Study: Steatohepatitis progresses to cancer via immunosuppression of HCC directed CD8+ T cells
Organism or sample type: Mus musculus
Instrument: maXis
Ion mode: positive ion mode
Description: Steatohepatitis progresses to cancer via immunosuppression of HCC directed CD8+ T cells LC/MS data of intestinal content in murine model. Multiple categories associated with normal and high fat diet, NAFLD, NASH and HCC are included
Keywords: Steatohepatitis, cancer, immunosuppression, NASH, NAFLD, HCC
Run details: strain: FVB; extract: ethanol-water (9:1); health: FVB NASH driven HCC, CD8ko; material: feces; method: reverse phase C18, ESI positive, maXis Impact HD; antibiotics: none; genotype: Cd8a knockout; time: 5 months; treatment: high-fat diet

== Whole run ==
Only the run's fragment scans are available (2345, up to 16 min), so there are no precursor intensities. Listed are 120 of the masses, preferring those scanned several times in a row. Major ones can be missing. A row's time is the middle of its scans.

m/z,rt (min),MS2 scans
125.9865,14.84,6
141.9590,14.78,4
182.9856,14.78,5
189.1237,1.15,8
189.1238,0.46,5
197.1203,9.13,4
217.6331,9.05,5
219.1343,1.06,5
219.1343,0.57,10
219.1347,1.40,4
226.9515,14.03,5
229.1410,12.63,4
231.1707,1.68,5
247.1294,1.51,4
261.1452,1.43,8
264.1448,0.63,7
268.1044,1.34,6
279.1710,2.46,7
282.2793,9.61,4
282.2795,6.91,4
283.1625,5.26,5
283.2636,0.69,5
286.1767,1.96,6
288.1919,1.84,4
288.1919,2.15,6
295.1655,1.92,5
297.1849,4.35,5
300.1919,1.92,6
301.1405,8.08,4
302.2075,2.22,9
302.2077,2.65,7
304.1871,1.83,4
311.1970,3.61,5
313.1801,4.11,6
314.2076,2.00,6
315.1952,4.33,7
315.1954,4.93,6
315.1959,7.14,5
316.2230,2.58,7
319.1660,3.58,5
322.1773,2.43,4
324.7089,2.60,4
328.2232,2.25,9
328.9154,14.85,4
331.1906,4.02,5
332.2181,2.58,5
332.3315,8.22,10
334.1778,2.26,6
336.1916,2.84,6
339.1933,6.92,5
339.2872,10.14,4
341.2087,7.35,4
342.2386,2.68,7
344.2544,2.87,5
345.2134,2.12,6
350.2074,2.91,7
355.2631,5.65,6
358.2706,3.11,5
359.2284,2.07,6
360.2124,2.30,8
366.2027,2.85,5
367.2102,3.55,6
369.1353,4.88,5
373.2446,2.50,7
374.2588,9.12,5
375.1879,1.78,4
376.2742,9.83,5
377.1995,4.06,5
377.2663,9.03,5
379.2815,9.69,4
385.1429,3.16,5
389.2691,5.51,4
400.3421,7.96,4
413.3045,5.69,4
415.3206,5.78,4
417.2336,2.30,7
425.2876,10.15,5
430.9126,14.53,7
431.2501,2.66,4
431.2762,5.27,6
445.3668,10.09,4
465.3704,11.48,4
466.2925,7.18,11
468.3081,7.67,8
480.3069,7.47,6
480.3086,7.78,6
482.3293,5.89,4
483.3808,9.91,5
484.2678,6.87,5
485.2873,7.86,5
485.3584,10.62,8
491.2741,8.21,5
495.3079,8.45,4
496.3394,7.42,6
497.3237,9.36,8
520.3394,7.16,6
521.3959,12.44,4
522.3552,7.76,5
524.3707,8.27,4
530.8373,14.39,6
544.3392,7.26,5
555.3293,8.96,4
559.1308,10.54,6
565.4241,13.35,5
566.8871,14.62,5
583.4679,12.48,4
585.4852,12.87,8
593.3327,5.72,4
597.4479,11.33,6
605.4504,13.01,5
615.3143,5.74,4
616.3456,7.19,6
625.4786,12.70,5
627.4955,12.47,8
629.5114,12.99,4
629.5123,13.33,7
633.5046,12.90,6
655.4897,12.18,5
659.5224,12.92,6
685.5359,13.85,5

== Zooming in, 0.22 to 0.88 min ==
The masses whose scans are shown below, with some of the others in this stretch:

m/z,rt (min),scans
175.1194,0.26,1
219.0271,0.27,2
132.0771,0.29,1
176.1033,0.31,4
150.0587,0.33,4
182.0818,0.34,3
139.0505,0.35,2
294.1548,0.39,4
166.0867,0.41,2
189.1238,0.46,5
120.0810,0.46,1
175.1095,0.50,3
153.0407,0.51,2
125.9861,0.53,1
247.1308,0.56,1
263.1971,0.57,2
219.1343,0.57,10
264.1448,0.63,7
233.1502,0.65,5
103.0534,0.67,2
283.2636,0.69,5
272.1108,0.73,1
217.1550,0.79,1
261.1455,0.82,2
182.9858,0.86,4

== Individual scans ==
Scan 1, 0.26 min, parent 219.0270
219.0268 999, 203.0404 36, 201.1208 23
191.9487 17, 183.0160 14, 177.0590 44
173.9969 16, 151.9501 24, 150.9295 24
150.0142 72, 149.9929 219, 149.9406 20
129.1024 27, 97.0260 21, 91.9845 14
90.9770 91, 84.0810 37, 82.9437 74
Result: Likely inorganic or metal-containing ion. A better scan would help confirm this.

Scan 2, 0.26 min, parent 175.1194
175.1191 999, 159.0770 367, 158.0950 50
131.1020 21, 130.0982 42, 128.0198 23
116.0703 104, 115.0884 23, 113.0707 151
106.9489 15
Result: The ion is C6H15N4O2+.

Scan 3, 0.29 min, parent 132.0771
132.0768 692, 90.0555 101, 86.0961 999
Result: The ion is C4H10N3O2+.

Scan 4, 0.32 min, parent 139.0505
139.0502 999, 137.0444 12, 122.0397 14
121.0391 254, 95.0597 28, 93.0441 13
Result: Likely Urocanic acid, O=C(O)C=Cc1cnc[nH]1 (C6H6N2O2, [M+H]+). Likely class: Azoles.
Peaks:
  121.0391: C6H5N2O+ (loss of H2O)
  95.0597: C5H7N2+ (loss of CO2)
  93.0441: C5H5N2+ (loss of CH2O2)
Structure candidates for C6H6N2O2 [M+H]+, most likely first:
  Urocanic acid, O=C(O)C=Cc1cnc[nH]1: 0.79
  not listed: 0.21

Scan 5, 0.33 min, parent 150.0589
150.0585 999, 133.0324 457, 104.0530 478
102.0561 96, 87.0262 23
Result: Methionine, CSCCC(N)C(=O)O; C5H11NO2S, [M+H]+. No standard was run. Likely class: Carboxylic acids and derivatives.
Peaks:
  150.0585: precursor
  133.0324: C5H9O2S+ (loss of NH3)
  104.0530: C4H10NS+ (loss of CH2O2)
  102.0561: C4H8NO2+ (loss of CH4S)
  87.0262: C4H7S+ (loss of CH5NO2)
Structure candidates for C5H11NO2S [M+H]+, most likely first:
  Methionine, CSCCC(N)C(=O)O: 0.91
  not listed: 0.09

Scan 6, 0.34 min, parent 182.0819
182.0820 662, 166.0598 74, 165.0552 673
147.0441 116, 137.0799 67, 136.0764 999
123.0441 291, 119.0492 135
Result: Putatively Tyrosine (C9H11NO3, [M+H]+): NC(Cc1ccc(O)cc1)C(=O)O. Compound class: Carboxylic acids and derivatives.
Peaks:
  182.0820: precursor
  165.0552: C9H9O3+ (loss of NH3)
  147.0441: C9H7O2+ (loss of H2O + NH3)
  136.0764: C8H10NO+ (loss of CH2O2)
  123.0441: C7H7O2+ (loss of C2H5NO)
  119.0492: C8H7O+ (loss of CH5NO2)

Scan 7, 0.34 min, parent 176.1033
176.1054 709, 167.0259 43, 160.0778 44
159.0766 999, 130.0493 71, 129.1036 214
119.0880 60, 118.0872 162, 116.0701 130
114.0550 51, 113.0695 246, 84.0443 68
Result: C6H13N3O3, [M+H]+: Citrulline or an isomer (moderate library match). NC(=O)NCCCC(N)C(=O)O. Compound class: Carboxylic acids and derivatives.
Peaks:
  176.1054: precursor
  159.0766: C6H11N2O3+ (loss of NH3)
  116.0701: C5H10NO2+ (loss of CH4N2O)
  114.0550: C5H8NO2+ (loss of CH6N2O)

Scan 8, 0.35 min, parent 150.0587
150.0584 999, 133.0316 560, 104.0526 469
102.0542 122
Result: Methionine, CSCCC(N)C(=O)O; C5H11NO2S, [M+H]+. No standard was run. Likely class: Carboxylic acids and derivatives.
Peaks:
  150.0584: precursor
  133.0316: C5H9O2S+ (loss of NH3)
  104.0526: C4H10NS+ (loss of CH2O2)
  102.0542: C4H8NO2+ (loss of CH4S)
Structure candidates for C5H11NO2S [M+H]+, most likely first:
  Methionine, CSCCC(N)C(=O)O: 0.91
  not listed: 0.09

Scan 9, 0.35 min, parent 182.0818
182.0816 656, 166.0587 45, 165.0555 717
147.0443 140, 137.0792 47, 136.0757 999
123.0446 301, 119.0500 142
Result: Putatively Tyrosine (C9H11NO3, [M+H]+): NC(Cc1ccc(O)cc1)C(=O)O. (Carboxylic acids and derivatives).
Peaks:
  182.0816: precursor
  165.0555: C9H9O3+ (loss of NH3)
  147.0443: C9H7O2+ (loss of H2O + NH3)
  136.0757: C8H10NO+ (loss of CH2O2)
  123.0446: C7H7O2+ (loss of C2H5NO)
  119.0500: C8H7O+ (loss of CH5NO2)

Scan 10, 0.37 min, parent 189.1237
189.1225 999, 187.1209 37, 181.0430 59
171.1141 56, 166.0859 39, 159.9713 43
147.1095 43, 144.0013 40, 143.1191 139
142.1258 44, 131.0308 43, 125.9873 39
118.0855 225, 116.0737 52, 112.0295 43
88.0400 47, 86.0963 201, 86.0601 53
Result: C8H17N2O3+; most likely C8H16N2O3 as [M+H]+. No structure assigned.

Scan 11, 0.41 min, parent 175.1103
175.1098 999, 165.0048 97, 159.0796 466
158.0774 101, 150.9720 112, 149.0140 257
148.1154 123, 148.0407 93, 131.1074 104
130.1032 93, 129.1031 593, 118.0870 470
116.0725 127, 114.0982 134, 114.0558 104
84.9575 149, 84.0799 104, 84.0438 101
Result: Low-mass fragments fit 118.0870 C5H12NO2+, 114.0558 C5H8NO2+.

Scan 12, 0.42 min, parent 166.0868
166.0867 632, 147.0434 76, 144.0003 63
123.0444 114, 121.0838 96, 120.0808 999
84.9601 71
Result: Likely Phenylalanine, NC(Cc1ccccc1)C(=O)O (C9H11NO2, [M+H]+). Likely class: Carboxylic acids and derivatives.
Peaks:
  166.0867: precursor
  123.0444: C7H7O2+ (loss of C2H5N)
  120.0808: C8H10N+ phenylalanine immonium
Structure candidates for C9H11NO2 [M+H]+, most likely first:
  Phenylalanine, NC(Cc1ccccc1)C(=O)O: 0.89
  not listed: 0.11

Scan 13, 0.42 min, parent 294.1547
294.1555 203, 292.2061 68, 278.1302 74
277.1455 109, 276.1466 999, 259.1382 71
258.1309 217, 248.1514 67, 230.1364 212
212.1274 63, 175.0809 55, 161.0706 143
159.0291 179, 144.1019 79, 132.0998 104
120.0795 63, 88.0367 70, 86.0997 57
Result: C12H24NO7+; most likely C12H23NO7 as [M+H]+. No structure assigned.
Peaks:
  294.1555: precursor
  276.1466: C12H22NO6+ (loss of H2O)
  248.1514: C11H22NO5+ (loss of CH2O2)
  212.1274: C11H18NO3+
  159.0291: C6H7O5+
  144.1019: C7H14NO2+

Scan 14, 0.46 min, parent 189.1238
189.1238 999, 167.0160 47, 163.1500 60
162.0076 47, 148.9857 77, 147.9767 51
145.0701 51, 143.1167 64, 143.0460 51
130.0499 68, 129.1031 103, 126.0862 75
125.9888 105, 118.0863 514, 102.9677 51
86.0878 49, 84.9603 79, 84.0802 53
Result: C8H17N2O3+; most likely C8H16N2O3 as [M+H]+. No structure assigned.
Peaks:
  189.1238: precursor
  130.0499: C5H8NO3+ (loss of C3H9N)
  129.1031: C6H13N2O+ (loss of C2H4O2)
  118.0863: C5H12NO2+ (loss of C3H5NO)
  84.0802: C5H10N+
Structure candidates for C8H16N2O3 [M+H]+, most likely first:
  Ala-Val, CC(N)C(=O)NC(C(=O)O)C(C)C: 0.05
  2-(3-aminopropanoylamino)-3-methylbutanoic acid, CC(C)C(NC(=O)CCN)C(=O)O: 0.05
  not listed: 0.90

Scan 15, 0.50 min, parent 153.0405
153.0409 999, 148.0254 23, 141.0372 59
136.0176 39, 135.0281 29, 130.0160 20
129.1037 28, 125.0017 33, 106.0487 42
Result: Tentative composition C5H5N4O2+.

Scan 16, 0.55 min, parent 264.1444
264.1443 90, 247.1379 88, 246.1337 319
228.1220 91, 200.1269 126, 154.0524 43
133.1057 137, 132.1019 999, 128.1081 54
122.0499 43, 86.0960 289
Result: C11H22NO6+; most likely C11H21NO6 as [M+H]+. No structure assigned. Likely class: Carboxylic acids and derivatives.
Peaks:
  264.1443: precursor
  246.1337: C11H20NO5+ (loss of H2O)
  228.1220: C11H18NO4+ (loss of 2 H2O)
  200.1269: C10H18NO3+ (loss of CH2O2 + H2O)
  132.1019: C6H14NO2+
  128.1081: C7H14NO+
  86.0960: C5H12N+
Structure candidates for C11H21NO6 [M+H]+, most likely first:
  CC(C)CC(NCC(=O)C(O)C(O)CO)C(=O)O: 0.08
  CC(C)CC(NC1OC(CO)C(O)C1O)C(=O)O (in silico): 0.03
  CC(C)CC(NC(=O)CC(O)C(O)CO)C(=O)O (in silico): 0.03
  not listed: 0.86

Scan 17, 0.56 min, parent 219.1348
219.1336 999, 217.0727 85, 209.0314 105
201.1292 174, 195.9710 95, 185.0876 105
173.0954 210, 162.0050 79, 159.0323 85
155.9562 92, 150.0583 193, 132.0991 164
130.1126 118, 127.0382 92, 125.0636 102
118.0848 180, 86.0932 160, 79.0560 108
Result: Tentative composition C9H19N2O4+. A better scan would help confirm this. Much of the strong signal is not assigned to this ion.

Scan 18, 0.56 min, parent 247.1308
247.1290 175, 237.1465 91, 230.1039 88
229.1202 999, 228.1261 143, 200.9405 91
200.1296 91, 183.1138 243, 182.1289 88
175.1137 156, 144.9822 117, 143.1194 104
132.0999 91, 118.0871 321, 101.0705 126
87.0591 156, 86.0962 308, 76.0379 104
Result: C10H19N2O5+; most likely C10H18N2O5 as [M+H]+. No structure assigned. A better scan would help confirm this.
Peaks:
  247.1290: precursor
  230.1039: C10H16NO5+ (loss of NH3)
  229.1202: C10H17N2O4+ (loss of H2O)
  183.1138: C9H15N2O2+ (loss of CH2O2 + H2O)
  143.1194: C7H15N2O+
  118.0871: C5H12NO2+
  101.0705: C4H9N2O+
  86.0962: C5H12N+
Structure candidates for C10H18N2O5 [M+H]+, most likely first:
  Ile-Asp, CCC(C)C(N)C(=O)NC(CC(=O)O)C(=O)O: 0.15
  Leu-Asp, CC(C)CC(N)C(=O)NC(CC(=O)O)C(=O)O: 0.05
  beta-Aspartylleucine, CC(C)CC(NC(=O)CC(N)C(=O)O)C(=O)O: 0.03
  not listed: 0.77

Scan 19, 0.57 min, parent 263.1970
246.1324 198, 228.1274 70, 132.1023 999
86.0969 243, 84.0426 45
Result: The ion is C12H27N2O4+. Likely class: Carboxylic acids and derivatives.
Peaks:
  132.1023: C6H14NO2+
  86.0969: C5H12N+

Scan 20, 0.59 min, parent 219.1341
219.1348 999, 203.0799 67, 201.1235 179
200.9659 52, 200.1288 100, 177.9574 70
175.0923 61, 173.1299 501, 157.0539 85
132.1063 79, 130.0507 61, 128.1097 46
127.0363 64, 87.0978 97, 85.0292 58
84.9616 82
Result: C9H19N2O4+; most likely C9H18N2O4 as [M+H]+. No structure assigned. Likely class: Carboxylic acids and derivatives.
Peaks:
  219.1348: precursor
  201.1235: C9H17N2O3+ (loss of H2O)
  173.1299: C8H17N2O2+ (loss of CH2O2)
  130.0507: C5H8NO3+ (loss of C4H11NO)
  85.0292: C4H5O2+
Structure candidates for C9H18N2O4 [M+H]+, most likely first:
  Serylleucine, CC(C)CC(NC(=O)C(N)CO)C(=O)O: 0.13
  CC(C)CC(NC(=O)C(O)CN)C(=O)O: 0.08
  not listed: 0.79

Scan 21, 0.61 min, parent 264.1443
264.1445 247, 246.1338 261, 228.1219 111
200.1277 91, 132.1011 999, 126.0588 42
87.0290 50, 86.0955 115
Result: C11H22NO6+; most likely C11H21NO6 as [M+H]+. No structure assigned. Likely class: Carboxylic acids and derivatives.
Peaks:
  264.1445: precursor
  246.1338: C11H20NO5+ (loss of H2O)
  228.1219: C11H18NO4+ (loss of 2 H2O)
  200.1277: C10H18NO3+ (loss of CH2O2 + H2O)
  132.1011: C6H14NO2+
  86.0955: C5H12N+
Structure candidates for C11H21NO6 [M+H]+, most likely first:
  CC(C)CC(NCC(=O)C(O)C(O)CO)C(=O)O: 0.08
  CC(C)CC(NC1OC(CO)C(O)C1O)C(=O)O (in silico): 0.03
  CC(C)CC(NC(=O)CC(O)C(O)CO)C(=O)O (in silico): 0.03
  not listed: 0.86

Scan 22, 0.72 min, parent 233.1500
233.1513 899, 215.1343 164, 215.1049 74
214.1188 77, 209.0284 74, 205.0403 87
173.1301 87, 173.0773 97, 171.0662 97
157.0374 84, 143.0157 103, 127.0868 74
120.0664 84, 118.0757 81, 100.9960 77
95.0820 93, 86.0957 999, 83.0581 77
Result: C10H21N2O4+; most likely C10H20N2O4 as [M+H]+. No structure assigned. Likely class: Carboxylic acids and derivatives.
Peaks:
  233.1513: precursor
  173.1301: C8H17N2O2+ (loss of C2H4O2)
  127.0868: C6H11N2O+
  120.0664: C4H10NO3+
  86.0957: C5H12N+

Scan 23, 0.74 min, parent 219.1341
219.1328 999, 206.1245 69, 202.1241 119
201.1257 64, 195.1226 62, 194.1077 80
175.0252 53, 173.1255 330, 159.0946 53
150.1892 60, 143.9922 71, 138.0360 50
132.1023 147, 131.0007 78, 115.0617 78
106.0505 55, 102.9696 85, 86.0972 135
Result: C9H19N2O4+; most likely C9H18N2O4 as [M+H]+. No structure assigned.

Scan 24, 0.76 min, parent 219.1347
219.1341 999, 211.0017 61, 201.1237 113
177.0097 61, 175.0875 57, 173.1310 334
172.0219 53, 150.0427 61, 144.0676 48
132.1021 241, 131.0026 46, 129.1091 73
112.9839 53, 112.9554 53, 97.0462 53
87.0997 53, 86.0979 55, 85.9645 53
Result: C9H19N2O4+; most likely C9H18N2O4 as [M+H]+. No structure assigned.

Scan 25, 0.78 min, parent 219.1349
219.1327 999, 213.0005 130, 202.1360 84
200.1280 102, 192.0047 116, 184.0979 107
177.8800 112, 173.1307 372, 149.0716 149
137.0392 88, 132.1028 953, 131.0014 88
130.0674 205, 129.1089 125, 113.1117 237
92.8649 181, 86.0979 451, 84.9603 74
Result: Tentatively Serylleucine, CC(C)CC(NC(=O)C(N)CO)C(=O)O or a related isomer (C9H18N2O4, [M+H]+). Likely class: Carboxylic acids and derivatives.
Peaks:
  219.1327: precursor
  184.0979: C9H14NO3+ (loss of H2O + NH3)
  149.0716: C8H9N2O+
  132.1028: C6H14NO2+ (loss of C3H5NO2)
  86.0979: C5H12N+

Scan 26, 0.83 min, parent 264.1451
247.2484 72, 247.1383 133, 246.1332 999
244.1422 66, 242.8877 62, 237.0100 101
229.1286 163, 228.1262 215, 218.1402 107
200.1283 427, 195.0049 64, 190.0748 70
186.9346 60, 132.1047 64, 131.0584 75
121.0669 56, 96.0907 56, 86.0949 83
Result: Tentative composition C11H22NO6+. A better scan would help confirm this.
Peaks:
  246.1332: C11H20NO5+ (loss of H2O)
  218.1402: C10H20NO4+ (loss of CH2O2)
  200.1283: C10H18NO3+ (loss of CH2O2 + H2O)

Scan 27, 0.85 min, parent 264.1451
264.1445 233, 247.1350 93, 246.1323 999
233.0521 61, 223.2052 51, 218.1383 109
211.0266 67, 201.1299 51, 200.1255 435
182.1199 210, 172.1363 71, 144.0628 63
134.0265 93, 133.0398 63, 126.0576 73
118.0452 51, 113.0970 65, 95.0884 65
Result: Tentative composition C11H22NO6+. A better scan would help confirm this.
Peaks:
  264.1445: precursor
  246.1323: C11H20NO5+ (loss of H2O)
  218.1383: C10H20NO4+ (loss of CH2O2)
  113.0970: C7H13O+

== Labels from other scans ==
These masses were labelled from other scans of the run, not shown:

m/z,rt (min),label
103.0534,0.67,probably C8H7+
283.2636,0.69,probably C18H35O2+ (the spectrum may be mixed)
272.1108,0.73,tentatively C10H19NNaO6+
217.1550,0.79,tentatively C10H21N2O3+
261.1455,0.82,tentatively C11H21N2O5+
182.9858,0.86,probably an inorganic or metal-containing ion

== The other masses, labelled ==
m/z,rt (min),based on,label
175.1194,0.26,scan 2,probably C6H15N4O2+
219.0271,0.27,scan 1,probably an inorganic or metal-containing ion
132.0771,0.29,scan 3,probably C4H10N3O2+
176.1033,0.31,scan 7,"tentatively Citrulline or an isomer, C6H13N3O3 [M+H]+"
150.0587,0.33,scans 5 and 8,"Methionine, C5H11NO2S [M+H]+"
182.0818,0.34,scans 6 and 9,"putatively Tyrosine, C9H11NO3 [M+H]+"
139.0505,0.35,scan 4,"likely Urocanic acid, C6H6N2O2 [M+H]+"
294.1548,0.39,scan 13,probably C12H23NO7 [M+H]+
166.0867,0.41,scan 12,"likely Phenylalanine, C9H11NO2 [M+H]+"
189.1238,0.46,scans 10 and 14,probably C8H16N2O3 [M+H]+
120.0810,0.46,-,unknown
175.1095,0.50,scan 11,unknown
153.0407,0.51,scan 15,tentatively C5H5N4O2+
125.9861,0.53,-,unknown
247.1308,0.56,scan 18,probably C10H18N2O5 [M+H]+
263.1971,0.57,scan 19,C12H27N2O4+
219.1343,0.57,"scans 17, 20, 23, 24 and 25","tentatively Serylleucine or an isomer, C9H18N2O4 [M+H]+"
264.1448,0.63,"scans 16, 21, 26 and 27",probably C11H21NO6 [M+H]+
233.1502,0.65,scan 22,probably C10H20N2O4 [M+H]+